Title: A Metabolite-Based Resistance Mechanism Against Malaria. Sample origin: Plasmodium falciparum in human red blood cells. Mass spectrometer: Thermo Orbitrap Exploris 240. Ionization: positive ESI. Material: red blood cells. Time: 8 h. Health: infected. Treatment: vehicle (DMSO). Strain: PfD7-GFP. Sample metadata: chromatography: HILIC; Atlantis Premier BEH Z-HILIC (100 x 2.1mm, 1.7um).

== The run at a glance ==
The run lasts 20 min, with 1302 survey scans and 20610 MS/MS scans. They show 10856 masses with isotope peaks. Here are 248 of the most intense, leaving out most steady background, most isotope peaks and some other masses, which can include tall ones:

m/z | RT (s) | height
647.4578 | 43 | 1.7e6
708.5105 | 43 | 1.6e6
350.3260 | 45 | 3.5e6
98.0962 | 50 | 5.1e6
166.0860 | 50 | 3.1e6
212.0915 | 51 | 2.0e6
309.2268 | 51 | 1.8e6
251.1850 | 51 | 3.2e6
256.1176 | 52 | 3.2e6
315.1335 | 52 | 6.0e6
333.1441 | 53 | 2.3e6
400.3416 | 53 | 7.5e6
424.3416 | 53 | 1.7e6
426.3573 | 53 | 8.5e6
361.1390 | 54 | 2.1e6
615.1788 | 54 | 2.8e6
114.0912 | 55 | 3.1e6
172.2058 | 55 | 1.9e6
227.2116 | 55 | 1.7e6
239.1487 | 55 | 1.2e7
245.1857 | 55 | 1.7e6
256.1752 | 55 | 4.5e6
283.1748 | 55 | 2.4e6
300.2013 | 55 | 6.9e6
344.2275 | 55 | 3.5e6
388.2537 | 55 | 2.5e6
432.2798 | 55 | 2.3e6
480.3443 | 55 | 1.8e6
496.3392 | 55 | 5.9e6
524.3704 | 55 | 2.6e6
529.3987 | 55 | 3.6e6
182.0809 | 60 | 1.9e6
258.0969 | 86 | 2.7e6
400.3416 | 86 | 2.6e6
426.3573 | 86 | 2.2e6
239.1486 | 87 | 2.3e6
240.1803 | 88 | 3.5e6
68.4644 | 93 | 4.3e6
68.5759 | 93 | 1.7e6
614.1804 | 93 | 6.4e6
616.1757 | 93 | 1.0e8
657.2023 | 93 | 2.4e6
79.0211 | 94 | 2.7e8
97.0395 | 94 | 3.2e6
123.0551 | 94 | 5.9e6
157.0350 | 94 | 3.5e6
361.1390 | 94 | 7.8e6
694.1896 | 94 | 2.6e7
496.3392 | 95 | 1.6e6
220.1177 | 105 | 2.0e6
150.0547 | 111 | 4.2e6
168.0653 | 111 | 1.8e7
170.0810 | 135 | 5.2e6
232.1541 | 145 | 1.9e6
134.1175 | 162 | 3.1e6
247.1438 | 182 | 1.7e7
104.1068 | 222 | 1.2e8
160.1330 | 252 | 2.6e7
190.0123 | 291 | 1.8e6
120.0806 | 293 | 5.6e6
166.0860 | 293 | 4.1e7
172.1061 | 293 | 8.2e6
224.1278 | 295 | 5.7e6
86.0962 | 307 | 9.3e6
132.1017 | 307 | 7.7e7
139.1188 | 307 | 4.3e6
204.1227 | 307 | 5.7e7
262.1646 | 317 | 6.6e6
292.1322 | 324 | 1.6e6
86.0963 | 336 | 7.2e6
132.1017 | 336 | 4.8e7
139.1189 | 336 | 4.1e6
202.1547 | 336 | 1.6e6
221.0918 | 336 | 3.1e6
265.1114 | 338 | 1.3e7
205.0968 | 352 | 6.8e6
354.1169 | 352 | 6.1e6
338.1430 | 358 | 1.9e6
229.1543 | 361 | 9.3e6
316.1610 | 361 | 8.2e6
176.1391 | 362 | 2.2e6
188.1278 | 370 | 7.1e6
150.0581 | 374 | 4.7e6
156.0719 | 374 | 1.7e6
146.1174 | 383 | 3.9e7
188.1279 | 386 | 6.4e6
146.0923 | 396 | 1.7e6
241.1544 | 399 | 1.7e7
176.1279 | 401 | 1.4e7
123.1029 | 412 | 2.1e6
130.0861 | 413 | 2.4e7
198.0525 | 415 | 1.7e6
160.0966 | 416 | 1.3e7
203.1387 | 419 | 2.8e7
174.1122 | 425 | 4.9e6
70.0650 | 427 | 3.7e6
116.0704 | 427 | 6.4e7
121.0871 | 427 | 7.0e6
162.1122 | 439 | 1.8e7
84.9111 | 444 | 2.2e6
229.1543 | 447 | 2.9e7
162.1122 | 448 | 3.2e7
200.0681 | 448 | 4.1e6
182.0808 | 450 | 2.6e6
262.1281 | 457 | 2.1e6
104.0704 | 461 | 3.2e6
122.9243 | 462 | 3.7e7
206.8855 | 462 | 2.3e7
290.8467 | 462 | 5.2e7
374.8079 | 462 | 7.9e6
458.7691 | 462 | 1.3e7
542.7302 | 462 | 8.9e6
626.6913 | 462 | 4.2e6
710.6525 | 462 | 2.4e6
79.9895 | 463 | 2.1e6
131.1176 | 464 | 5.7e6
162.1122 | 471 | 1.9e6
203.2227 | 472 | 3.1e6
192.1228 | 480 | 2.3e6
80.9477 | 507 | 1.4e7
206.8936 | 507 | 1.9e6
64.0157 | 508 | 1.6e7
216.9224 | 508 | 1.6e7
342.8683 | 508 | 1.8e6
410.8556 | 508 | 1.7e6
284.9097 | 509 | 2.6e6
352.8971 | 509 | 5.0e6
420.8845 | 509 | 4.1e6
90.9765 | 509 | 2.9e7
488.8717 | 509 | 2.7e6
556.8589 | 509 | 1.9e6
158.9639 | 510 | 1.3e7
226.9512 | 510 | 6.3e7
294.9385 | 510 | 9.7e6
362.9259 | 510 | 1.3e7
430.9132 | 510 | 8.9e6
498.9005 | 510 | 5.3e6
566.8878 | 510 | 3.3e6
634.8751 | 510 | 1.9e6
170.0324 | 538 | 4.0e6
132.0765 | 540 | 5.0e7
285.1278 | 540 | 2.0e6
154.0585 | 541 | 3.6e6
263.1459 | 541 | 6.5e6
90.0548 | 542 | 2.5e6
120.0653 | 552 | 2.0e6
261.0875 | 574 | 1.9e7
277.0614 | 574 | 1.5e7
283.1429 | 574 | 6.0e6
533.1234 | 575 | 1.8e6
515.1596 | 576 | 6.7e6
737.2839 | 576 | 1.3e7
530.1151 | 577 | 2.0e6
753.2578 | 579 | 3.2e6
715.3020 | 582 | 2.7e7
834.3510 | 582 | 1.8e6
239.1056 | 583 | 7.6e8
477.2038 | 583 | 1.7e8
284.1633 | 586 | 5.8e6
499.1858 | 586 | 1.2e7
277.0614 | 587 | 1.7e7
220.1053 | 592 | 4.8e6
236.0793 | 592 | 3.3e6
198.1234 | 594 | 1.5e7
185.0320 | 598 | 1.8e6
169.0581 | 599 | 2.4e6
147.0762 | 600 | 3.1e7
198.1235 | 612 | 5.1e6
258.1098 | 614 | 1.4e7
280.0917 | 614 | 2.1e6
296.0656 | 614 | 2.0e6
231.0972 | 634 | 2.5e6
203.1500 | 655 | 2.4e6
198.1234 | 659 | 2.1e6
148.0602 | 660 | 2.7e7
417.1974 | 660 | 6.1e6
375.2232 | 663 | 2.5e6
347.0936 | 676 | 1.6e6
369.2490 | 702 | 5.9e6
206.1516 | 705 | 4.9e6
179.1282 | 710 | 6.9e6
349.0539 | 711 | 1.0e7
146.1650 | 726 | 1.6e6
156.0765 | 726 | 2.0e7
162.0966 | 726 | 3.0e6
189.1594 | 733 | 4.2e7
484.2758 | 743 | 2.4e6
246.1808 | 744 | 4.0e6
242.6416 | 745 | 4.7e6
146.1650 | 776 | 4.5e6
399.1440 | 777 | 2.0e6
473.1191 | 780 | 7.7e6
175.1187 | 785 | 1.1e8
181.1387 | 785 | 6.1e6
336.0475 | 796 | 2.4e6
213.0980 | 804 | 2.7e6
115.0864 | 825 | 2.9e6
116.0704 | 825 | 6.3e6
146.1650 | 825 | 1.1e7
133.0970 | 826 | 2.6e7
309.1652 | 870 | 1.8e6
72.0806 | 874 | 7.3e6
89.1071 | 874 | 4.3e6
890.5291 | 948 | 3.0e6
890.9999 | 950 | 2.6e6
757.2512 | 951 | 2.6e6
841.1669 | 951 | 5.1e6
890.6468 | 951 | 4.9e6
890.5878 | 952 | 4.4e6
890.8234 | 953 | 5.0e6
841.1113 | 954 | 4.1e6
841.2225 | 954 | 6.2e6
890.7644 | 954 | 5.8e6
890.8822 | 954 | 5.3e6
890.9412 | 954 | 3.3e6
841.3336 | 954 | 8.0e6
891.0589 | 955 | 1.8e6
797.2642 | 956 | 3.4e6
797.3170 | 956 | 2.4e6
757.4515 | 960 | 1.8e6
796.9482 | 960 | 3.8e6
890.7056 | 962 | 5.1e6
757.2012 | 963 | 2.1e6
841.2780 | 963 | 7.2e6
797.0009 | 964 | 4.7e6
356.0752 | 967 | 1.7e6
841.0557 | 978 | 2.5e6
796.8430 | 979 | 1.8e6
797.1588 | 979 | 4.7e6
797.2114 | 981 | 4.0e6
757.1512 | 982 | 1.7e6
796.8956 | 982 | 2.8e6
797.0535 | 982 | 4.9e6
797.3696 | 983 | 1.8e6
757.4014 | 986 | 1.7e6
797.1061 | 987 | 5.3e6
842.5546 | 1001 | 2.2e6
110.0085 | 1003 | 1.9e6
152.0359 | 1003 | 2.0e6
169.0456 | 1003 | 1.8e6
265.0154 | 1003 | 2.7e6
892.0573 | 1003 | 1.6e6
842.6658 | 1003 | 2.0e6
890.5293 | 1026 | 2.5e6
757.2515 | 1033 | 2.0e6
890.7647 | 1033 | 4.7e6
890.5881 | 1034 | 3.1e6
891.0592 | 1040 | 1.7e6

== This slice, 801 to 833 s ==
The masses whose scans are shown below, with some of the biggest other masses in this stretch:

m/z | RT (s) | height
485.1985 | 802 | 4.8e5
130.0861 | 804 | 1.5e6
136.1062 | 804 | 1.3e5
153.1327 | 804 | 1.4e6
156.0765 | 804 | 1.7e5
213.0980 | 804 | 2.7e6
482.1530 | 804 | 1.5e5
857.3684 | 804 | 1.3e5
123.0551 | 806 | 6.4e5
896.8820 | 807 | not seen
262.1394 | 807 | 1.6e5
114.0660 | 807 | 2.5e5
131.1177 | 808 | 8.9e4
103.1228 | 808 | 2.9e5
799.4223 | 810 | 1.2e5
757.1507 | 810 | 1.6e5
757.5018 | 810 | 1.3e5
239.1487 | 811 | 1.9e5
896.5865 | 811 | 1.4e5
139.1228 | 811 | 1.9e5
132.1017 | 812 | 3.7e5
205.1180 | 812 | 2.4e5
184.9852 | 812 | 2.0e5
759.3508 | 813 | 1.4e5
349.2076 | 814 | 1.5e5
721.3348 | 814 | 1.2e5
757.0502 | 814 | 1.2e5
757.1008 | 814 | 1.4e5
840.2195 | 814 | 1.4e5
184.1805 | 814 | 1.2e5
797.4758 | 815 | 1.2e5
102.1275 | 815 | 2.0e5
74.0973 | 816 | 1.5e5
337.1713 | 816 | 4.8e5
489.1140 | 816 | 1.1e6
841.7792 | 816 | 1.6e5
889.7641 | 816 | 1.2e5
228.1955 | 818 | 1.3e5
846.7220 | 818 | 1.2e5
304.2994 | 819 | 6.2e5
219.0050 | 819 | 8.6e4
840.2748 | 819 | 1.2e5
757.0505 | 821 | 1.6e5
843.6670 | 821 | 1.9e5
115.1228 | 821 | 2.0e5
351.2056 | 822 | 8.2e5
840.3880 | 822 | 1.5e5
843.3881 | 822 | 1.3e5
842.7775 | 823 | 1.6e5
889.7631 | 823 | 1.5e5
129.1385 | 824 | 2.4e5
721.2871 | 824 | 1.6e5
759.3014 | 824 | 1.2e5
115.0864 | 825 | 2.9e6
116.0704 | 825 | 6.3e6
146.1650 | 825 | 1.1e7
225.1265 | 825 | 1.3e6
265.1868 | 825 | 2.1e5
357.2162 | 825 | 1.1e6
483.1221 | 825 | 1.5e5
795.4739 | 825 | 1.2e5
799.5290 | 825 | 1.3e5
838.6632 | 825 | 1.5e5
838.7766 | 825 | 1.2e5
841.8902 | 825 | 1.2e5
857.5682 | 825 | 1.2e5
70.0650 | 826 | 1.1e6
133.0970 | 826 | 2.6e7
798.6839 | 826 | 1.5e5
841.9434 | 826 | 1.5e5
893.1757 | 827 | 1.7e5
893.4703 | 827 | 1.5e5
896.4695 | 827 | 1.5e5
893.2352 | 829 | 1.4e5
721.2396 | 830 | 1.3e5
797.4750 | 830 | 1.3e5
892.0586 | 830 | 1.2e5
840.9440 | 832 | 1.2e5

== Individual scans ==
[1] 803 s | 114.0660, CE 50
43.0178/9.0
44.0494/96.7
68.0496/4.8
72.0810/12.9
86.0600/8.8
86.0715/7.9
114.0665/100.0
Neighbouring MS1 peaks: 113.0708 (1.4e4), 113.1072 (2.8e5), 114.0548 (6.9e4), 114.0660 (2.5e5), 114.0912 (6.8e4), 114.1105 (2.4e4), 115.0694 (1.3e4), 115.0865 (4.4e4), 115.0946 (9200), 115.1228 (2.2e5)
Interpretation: Likely Creatinine, CN1CC(=O)NC1=N (C4H7N3O, [M+H]+). Class: Carboxylic acids and derivatives.
Annotated peaks: 43.0178 = C2H3O+; 44.0494 = C2H6N+; 86.0715 = C3H8N3+; 114.0665 = C4H8N3O+ precursor
Ranked candidates for C4H7N3O [M+H]+: Creatinine, CN1CC(=O)NC1=N 0.87; something else 0.13

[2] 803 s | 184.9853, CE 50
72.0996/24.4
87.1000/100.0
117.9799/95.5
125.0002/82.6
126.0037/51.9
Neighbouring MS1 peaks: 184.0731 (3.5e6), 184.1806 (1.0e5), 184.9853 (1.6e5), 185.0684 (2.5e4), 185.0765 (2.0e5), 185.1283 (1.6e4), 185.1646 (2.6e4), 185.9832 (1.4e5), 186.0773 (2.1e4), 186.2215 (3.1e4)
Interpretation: Reads as inorganic or metal-containing ion. This scan alone may not settle the call. The spectrum may be mixed.

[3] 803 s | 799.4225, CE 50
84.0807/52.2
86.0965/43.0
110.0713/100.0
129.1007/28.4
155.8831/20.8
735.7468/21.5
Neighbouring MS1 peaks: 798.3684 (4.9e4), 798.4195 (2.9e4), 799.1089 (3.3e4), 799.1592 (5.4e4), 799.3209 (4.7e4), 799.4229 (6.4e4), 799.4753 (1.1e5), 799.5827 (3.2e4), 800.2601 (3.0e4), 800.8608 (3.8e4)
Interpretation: Low-mass fragments fit 110.0713 C5H8N3+, 86.0965 C5H12N+, 84.0807 C5H10N+. The spectrum may be mixed.

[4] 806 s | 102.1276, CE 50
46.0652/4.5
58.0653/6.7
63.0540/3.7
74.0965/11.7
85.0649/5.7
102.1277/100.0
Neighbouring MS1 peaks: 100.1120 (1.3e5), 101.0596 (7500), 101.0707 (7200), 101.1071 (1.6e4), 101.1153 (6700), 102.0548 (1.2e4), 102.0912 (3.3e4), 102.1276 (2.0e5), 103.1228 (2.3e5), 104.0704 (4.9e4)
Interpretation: C6H16N+; most likely C6H15N as [M+H]+. No structure assigned. Class: Organonitrogen compounds.
Annotated peaks: 46.0652 = C2H8N+; 58.0653 = C3H8N+; 74.0965 = C4H12N+; 102.1277 = C6H16N+ precursor
Ranked candidates for C6H15N [M+H]+: Triethylamine, CCN(CC)CC 0.41; hexylamine, CCCCCCN 0.21; methanidyl(pentan-2-yl)azanium, [CH2-][NH2+]C(C)CCC 0.06; something else 0.32

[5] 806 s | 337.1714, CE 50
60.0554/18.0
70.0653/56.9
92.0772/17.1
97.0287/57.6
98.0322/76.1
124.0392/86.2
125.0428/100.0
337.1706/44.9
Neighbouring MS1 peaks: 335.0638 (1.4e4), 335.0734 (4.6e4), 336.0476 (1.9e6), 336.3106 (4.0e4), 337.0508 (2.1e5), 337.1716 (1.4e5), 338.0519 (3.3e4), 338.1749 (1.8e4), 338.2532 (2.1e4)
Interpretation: C12H25N4O7+; most likely C12H24N4O7 as [M+H]+. No structure assigned. This scan alone may not settle the call. The spectrum may be mixed.
Annotated peaks: 70.0653 = C4H8N+; 97.0287 = C5H5O2+; 124.0392 = C6H6NO2+; 337.1706 = C12H25N4O7+ precursor

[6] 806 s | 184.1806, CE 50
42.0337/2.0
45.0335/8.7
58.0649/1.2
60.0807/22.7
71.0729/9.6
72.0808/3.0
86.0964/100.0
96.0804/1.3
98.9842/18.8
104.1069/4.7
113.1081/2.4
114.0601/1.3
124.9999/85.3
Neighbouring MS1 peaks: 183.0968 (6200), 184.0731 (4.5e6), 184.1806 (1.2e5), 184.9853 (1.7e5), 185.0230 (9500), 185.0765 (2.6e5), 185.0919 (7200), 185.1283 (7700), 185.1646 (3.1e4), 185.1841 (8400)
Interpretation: Best ion formula, uncertain: C10H22N3+. The spectrum may be mixed.
Annotated peaks: 60.0807 = C3H10N+; 86.0964 = C5H12N+

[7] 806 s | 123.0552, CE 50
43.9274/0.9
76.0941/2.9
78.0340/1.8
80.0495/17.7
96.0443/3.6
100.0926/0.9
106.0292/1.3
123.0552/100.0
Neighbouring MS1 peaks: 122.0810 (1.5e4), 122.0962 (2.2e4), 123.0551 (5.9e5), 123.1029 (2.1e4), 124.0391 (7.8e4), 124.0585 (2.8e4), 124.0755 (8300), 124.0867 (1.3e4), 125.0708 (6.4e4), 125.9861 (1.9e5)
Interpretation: [M+H]+ of C6H6N2O; best candidate, uncertain: Nicotinamide, NC(=O)c1cccnc1. Class: Pyridines and derivatives.
Annotated peaks: 78.0340 = C5H4N+; 80.0495 = C5H6N+; 96.0443 = C5H6NO+; 106.0292 = C6H4NO+; 123.0552 = C6H7N2O+ precursor
Ranked candidates for C6H6N2O [M+H]+: Nicotinamide, NC(=O)c1cccnc1 0.70; something else 0.30

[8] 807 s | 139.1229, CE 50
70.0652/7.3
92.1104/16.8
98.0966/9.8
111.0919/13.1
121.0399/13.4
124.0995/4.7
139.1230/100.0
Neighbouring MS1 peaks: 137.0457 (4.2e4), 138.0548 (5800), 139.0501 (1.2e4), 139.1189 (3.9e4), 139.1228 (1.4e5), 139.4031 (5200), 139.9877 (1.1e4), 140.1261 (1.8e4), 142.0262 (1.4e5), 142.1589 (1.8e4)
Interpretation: Ion formula C8H15N2+; adduct and structure open.
Annotated peaks: 70.0652 = C4H8N+; 98.0966 = C6H12N+; 111.0919 = C6H11N2+; 139.1230 = C8H15N2+ precursor

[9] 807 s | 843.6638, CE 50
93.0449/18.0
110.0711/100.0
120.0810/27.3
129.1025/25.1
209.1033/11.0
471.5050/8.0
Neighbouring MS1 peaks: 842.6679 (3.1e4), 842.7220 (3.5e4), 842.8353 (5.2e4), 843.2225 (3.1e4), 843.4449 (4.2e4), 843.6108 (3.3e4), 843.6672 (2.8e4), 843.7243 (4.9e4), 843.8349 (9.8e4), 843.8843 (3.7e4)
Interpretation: Low-mass fragments fit 129.1025 C6H13N2O+, 120.0810 C8H10N+, 110.0711 C5H8N3+, 93.0449 C5H5N2+. The spectrum may be mixed.

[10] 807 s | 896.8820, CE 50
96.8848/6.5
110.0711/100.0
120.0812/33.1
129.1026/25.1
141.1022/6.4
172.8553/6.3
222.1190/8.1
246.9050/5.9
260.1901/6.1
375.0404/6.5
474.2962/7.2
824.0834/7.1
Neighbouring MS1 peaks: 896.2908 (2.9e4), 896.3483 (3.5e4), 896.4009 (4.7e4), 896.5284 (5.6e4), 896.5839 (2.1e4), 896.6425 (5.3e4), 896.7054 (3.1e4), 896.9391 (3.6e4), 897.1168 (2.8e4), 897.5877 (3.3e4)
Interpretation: Low-mass fragments fit 141.1022 C7H13N2O+, 129.1026 C6H13N2O+, 120.0812 C8H10N+, 110.0711 C5H8N3+.

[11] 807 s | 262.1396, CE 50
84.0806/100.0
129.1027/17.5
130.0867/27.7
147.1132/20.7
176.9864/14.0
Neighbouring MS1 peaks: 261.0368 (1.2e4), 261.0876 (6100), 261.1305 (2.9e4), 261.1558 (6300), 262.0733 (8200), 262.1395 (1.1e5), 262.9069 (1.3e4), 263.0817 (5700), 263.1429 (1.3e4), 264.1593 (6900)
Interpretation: C10H20N3O5+; most likely C10H19N3O5 as [M+H]+. No structure assigned. Class: Carboxylic acids and derivatives.
Annotated peaks: 84.0806 = C5H10N+; 129.1027 = C6H13N2O+; 130.0867 = C6H12NO2+; 147.1132 = C6H15N2O2+
Ranked candidates for C10H19N3O5 [M+H]+: Aspartylysine, NCCCCC(NC(=O)CC(N)C(=O)O)C(=O)O 0.48; Alpha-Aspartyl-lysine, NCCCCC(NC(=O)C(N)CC(=O)O)C(=O)O 0.03; something else 0.49

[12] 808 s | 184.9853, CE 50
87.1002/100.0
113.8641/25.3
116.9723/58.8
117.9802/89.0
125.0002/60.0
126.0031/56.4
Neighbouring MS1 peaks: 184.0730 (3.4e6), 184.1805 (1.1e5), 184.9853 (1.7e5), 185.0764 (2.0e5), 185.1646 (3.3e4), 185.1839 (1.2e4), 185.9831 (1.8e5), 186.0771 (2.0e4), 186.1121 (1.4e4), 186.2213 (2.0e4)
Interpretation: Reads as inorganic or metal-containing ion. This scan alone may not settle the call. The spectrum may be mixed.

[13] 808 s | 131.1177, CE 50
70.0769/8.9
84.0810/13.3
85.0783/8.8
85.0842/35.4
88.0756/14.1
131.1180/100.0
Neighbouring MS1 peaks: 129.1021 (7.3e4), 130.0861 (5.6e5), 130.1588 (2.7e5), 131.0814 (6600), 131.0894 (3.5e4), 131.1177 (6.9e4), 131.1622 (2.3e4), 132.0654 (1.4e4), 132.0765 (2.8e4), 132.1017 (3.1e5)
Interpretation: C6H15N2O+; most likely C6H14N2O as [M+H]+. No structure assigned.

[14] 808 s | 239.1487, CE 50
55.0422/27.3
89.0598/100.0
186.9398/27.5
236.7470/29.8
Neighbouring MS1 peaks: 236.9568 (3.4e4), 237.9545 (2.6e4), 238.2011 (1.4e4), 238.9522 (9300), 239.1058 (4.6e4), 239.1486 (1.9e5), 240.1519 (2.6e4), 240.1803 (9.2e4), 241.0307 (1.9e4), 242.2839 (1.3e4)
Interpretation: [M+H]+ of C10H22O6; best candidate, uncertain: pentaethylene glycol, OCCOCCOCCOCCOCCO.
Annotated peaks: 89.0598 = C4H9O2+
Ranked candidates for C10H22O6 [M+H]+: pentaethylene glycol, OCCOCCOCCOCCOCCO 0.51; something else 0.49

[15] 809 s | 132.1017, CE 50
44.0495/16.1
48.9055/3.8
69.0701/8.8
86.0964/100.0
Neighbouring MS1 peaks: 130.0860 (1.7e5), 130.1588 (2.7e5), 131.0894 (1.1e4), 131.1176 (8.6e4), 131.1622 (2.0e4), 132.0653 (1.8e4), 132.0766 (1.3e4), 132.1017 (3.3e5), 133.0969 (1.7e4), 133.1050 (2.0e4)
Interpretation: Likely Leucine, CC(C)CC(N)C(=O)O or a close isomer (C6H13NO2, [M+H]+). Class: Carboxylic acids and derivatives.
Annotated peaks: 44.0495 = C2H6N+; 69.0701 = C5H9+; 86.0964 = C5H12N+

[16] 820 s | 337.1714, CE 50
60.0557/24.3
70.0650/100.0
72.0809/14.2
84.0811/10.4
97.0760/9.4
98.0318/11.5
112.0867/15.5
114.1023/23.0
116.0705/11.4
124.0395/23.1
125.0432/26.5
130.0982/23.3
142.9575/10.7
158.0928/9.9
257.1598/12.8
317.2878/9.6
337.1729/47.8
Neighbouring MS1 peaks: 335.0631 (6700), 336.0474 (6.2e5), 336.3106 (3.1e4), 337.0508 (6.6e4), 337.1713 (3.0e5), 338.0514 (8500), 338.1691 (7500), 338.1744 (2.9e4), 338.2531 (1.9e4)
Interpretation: C12H25N4O7+; most likely C12H24N4O7 as [M+H]+. No structure assigned.
Annotated peaks: 70.0650 = C4H8N+; 72.0809 = C4H10N+; 84.0811 = C5H10N+; 97.0760 = C5H9N2+; 112.0867 = C5H10N3+; 114.1023 = C5H12N3+; 116.0705 = C5H10NO2+; 124.0395 = C6H6NO2+; 130.0982 = C5H12N3O+; 158.0928 = C6H12N3O2+; 257.1598 = C11H21N4O3+; 337.1729 = C12H25N4O7+ precursor
Ranked candidates for C12H24N4O7 [M+H]+: NC(N)=NCCCC(NCC(=O)C(O)C(O)C(O)CO)C(=O)O 0.04; N2-Fructopyranosylarginine, N=C(N)NCCCC(NCC1(O)OCC(O)C(O)C1O)C(=O)O 0.04; NC(N)=NCCCC(N)C(=O)OCC1OC(O)C(O)C(O)C1O 0.04; something else 0.88

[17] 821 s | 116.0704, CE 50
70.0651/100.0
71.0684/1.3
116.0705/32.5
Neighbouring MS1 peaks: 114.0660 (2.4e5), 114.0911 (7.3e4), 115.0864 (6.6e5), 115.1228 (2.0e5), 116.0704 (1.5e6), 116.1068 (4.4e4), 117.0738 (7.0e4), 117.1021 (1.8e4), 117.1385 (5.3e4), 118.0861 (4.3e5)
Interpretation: Ion formula C5H10NO2+; adduct and structure open. Class: Carboxylic acids and derivatives. May be an in-source fragment.
Annotated peaks: 70.0651 = C4H8N+; 116.0705 = C5H10NO2+ precursor

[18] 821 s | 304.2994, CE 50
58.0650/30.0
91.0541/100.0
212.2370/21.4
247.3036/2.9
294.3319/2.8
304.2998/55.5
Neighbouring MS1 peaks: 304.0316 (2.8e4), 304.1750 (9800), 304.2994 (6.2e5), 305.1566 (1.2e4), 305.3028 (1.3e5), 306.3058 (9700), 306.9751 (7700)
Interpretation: Ion formula C21H38N+; adduct and structure open. Class: Benzene and substituted derivatives.
Annotated peaks: 58.0650 = C3H8N+; 91.0541 = C7H7+; 212.2370 = C14H30N+; 304.2998 = C21H38N+ precursor

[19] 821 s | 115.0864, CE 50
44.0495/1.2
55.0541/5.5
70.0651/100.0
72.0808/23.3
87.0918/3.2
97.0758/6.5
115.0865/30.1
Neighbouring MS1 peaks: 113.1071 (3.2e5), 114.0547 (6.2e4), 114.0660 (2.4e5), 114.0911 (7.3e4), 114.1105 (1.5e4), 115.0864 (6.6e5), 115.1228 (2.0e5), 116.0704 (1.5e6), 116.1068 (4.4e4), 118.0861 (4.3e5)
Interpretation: C5H11N2O+; most likely C5H10N2O as [M+H]+. No structure assigned. Class: Carboxylic acids and derivatives.
Annotated peaks: 55.0541 = C4H7+; 70.0651 = C4H8N+; 72.0808 = C4H10N+; 97.0758 = C5H9N2+; 115.0865 = C5H11N2O+ precursor
Ranked candidates: 3-aminopiperidin-2-one, NC1CCCNC1=O as [M+H]+ 0.46; Ornithine, NCCCC(N)C(=O)O as [M+H-H2O]+ 0.18; something else 0.36

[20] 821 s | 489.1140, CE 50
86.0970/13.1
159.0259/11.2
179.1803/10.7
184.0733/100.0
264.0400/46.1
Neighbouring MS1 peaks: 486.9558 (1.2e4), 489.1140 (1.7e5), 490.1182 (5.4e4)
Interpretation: Ion formula C14H27N4O11P2+; adduct and structure open. Class: Pyrimidine nucleotides.
Annotated peaks: 86.0970 = C5H12N+; 184.0733 = C5H15NO4P+

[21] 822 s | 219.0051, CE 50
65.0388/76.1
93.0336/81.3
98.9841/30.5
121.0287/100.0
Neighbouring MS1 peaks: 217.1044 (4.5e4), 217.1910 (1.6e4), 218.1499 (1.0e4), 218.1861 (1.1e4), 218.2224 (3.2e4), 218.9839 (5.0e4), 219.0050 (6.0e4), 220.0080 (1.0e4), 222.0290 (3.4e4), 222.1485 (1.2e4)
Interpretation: Ion formula C7H8O6P+; adduct and structure open.
Annotated peaks: 65.0388 = C5H5+; 93.0336 = C6H5O+; 98.9841 = H4O4P+; 121.0287 = C7H5O2+

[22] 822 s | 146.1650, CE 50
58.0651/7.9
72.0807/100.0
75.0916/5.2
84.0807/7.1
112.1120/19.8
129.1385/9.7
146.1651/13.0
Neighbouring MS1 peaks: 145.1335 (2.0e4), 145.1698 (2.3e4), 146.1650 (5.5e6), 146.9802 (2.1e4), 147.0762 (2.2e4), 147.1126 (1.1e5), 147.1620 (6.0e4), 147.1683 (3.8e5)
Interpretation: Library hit: spermidine; C7H19N3; [M+H]+; NCCCCNCCCN.
Annotated peaks: 58.0651 = C3H8N+; 72.0807 = C4H10N+ (*CCCCN); 75.0916 = C3H11N2+; 129.1385 = C7H17N2+; 146.1651 = C7H20N3+ precursor

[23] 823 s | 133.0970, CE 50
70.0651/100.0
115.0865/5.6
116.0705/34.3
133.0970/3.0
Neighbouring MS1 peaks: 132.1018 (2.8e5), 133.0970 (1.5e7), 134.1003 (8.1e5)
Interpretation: Likely Ornithine, NCCCC(N)C(=O)O (C5H12N2O2, [M+H]+). Class: Carboxylic acids and derivatives.
Annotated peaks: 70.0651 = C4H8N+; 115.0865 = C5H11N2O+; 116.0705 = C5H10NO2+; 133.0970 = C5H13N2O2+ precursor
Ranked candidates for C5H12N2O2 [M+H]+: Ornithine, NCCCC(N)C(=O)O 0.83; something else 0.17

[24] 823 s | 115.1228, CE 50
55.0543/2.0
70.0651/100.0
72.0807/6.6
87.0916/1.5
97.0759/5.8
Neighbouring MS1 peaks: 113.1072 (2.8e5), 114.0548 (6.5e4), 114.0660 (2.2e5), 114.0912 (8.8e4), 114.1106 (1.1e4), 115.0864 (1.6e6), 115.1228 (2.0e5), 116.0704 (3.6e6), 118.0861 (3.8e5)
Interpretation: C6H15N2+; most likely C6H14N2 as [M+H]+. No structure assigned.
Annotated peaks: 70.0651 = C4H8N+; 72.0807 = C4H10N+

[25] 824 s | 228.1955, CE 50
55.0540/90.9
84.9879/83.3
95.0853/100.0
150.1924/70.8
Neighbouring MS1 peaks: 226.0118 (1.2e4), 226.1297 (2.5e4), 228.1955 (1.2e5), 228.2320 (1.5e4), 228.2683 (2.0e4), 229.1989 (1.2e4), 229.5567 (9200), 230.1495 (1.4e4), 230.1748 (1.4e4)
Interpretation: Ion formula C13H26NO2+; adduct and structure open.
Annotated peaks: 55.0540 = C4H7+; 95.0853 = C7H11+

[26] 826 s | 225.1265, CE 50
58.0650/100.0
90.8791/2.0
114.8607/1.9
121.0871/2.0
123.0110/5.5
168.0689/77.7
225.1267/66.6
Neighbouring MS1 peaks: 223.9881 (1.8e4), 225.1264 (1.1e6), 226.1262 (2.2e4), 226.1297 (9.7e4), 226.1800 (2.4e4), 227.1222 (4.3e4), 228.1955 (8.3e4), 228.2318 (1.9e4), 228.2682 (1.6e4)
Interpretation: Ion formula C8H21N2O3S+; adduct and structure open. Class: Organic sulfonic acids and derivatives.
Annotated peaks: 58.0650 = C3H8N+; 123.0110 = C3H7O3S+; 168.0689 = C5H14NO3S+; 225.1267 = C8H21N2O3S+ precursor

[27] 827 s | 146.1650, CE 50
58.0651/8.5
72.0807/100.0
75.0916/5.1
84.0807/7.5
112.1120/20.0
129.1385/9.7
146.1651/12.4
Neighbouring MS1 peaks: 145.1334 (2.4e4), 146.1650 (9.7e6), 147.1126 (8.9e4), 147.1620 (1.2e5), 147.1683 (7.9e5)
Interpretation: Neutral formula C7H19N3 ([M+H]+); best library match spermidine, SMILES NCCCCNCCCN. Class: Organonitrogen compounds.
Annotated peaks: 58.0651 = C3H8N+; 72.0807 = C4H10N+ (*CCCCN); 75.0916 = C3H11N2+; 129.1385 = C7H17N2+; 146.1651 = C7H20N3+ precursor

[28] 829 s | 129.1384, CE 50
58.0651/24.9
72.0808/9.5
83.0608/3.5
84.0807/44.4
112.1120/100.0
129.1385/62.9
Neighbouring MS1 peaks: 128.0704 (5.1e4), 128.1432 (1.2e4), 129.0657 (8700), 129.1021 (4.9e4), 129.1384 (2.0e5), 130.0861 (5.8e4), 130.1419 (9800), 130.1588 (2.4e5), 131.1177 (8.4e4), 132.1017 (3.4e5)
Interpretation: Appears at about the same time as scan 22, and the two masses fit one molecule, C7H19N3, as [M+H]+ there and [M+H-NH3]+ here. That would make the ion C7H17N2+.
Annotated peaks: 58.0651 = C3H8N+; 72.0808 = C4H10N+; 84.0807 = C5H10N+; 112.1120 = C7H14N+; 129.1385 = C7H17N2+ precursor

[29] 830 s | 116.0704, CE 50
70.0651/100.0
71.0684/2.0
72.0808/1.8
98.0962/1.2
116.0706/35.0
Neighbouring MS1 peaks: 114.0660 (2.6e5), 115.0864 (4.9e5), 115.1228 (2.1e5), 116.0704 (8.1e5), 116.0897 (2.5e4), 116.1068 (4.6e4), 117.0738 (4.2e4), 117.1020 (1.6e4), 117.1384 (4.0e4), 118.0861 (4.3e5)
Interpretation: Elutes with scan 23, and together they fit one molecule, C5H12N2O2, as [M+H]+ there and [M+H-NH3]+ here. So this ion is probably C5H10NO2+.
Annotated peaks: 70.0651 = C4H8N+; 116.0706 = C5H10NO2+ precursor

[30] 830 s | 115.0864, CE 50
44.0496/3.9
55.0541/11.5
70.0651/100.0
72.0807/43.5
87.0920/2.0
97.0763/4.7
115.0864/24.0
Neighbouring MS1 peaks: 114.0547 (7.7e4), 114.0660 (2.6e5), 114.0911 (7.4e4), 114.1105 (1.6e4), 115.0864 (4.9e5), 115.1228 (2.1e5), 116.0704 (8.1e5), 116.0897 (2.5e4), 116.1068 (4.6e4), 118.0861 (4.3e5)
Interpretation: Elutes with scan 23, and together they fit one molecule, C5H12N2O2, as [M+H]+ there and [M+H-H2O]+ here. That would make the ion C5H11N2O+.
Annotated peaks: 55.0541 = C4H7+; 70.0651 = C4H8N+; 72.0807 = C4H10N+; 97.0763 = C5H9N2+; 115.0864 = C5H11N2O+ precursor
Ranked candidates: 3-aminopiperidin-2-one, NC1CCCNC1=O as [M+H]+ 0.46; Ornithine, NCCCC(N)C(=O)O as [M+H-H2O]+ 0.18; something else 0.36

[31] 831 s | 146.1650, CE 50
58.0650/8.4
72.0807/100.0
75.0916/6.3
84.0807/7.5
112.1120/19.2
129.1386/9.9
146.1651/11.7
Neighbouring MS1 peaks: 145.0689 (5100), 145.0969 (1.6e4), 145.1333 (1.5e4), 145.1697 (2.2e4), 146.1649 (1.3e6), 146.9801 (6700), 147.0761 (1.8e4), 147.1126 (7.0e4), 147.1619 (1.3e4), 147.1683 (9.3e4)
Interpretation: [M+H]+ of spermidine (C7H19N3); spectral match. C(CN)CCNCCCN.
Annotated peaks: 58.0650 = C3H8N+; 72.0807 = C4H10N+ (*CCCCN); 75.0916 = C3H11N2+; 129.1386 = C7H17N2+; 146.1651 = C7H20N3+ precursor

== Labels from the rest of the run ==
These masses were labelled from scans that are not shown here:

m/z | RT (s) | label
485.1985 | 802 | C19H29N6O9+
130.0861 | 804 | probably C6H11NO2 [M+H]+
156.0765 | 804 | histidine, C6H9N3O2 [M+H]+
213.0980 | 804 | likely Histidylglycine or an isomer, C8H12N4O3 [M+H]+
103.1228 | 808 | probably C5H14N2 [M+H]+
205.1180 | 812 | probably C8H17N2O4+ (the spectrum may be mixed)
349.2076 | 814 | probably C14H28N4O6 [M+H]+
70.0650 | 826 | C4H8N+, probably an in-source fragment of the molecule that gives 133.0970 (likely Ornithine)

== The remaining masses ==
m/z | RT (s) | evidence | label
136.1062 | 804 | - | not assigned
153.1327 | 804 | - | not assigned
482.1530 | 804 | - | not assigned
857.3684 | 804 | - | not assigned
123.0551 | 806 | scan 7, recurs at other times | tentatively Nicotinamide, C6H6N2O [M+H]+ (perhaps background, or a peak's tail)
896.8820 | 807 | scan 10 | not assigned
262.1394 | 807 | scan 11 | probably C10H19N3O5 [M+H]+
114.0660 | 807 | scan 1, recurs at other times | likely Creatinine, C4H7N3O [M+H]+ (perhaps background, or a peak's tail)
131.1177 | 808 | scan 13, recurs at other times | probably C6H14N2O [M+H]+ (perhaps background, or a peak's tail)
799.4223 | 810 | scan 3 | not assigned
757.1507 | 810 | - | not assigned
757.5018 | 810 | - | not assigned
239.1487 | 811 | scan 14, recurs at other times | tentatively pentaethylene glycol, C10H22O6 [M+H]+, usually a lab contaminant (perhaps background, or a peak's tail)
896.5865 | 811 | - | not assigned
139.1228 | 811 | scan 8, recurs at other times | C8H15N2+ (perhaps background, or a peak's tail)
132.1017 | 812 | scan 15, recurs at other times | likely Leucine or an isomer, C6H13NO2 [M+H]+ (perhaps background, or a peak's tail)
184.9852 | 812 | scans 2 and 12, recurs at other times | probably an inorganic or metal-containing ion (perhaps background, or a peak's tail)
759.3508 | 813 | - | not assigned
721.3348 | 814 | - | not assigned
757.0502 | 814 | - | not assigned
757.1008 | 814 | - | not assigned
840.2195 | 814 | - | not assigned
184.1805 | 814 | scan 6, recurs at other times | tentatively C10H22N3+ (the spectrum may be mixed) (perhaps background, or a peak's tail)
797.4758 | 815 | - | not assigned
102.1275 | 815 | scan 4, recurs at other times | probably C6H15N [M+H]+ (perhaps background, or a peak's tail)
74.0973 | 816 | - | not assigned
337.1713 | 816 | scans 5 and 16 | probably C12H24N4O7 [M+H]+ (the spectrum may be mixed)
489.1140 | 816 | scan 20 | C14H27N4O11P2+
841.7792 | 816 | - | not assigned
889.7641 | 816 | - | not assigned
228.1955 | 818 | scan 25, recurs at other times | C13H26NO2+ (perhaps background, or a peak's tail)
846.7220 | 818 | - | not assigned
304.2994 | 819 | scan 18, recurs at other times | C21H38N+ (perhaps background, or a peak's tail)
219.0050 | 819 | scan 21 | C7H8O6P+
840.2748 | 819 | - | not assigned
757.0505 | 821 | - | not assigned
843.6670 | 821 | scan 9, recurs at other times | not assigned (perhaps background, or a peak's tail)
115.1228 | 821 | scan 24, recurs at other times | probably C6H14N2 [M+H]+ (perhaps background, or a peak's tail)
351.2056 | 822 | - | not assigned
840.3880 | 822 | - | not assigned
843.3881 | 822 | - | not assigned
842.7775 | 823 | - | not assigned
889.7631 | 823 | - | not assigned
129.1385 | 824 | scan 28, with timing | probably [M+H-NH3]+ of the molecule that gives 146.1650 (putatively spermidine)
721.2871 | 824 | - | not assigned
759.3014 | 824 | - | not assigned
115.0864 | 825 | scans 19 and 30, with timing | probably [M+H-H2O]+ of the molecule that gives 133.0970 (likely Ornithine)
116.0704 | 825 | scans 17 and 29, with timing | probably [M+H-NH3]+ of the molecule that gives 133.0970 (likely Ornithine)
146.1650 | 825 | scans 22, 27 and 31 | putatively spermidine, C7H19N3 [M+H]+
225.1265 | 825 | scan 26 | C8H21N2O3S+
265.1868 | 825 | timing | probably [2M+H]+ of the molecule that gives 133.0970 (likely Ornithine)
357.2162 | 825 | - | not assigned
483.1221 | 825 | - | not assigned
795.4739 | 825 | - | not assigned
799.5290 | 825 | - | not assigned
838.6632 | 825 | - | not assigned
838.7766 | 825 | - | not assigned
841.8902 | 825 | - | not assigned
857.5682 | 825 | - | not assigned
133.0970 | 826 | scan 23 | likely Ornithine, C5H12N2O2 [M+H]+
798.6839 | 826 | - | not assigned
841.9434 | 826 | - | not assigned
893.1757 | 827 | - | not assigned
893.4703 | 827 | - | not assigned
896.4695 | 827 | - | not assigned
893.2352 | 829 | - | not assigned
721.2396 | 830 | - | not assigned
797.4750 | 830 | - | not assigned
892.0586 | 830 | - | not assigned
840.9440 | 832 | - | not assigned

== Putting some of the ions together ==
- At 825 s, 2 masses probably come from one molecule, putatively spermidine (C7H19N3): 146.1650 [M+H]+ and 129.1385 [M+H-NH3]+.
- At 826 s, 5 masses probably come from one molecule, likely Ornithine (C5H12N2O2): 133.0970 [M+H]+, 115.0864 [M+H-H2O]+, 265.1868 [2M+H]+, 116.0704 [M+H-NH3]+ and 70.0650 fragment.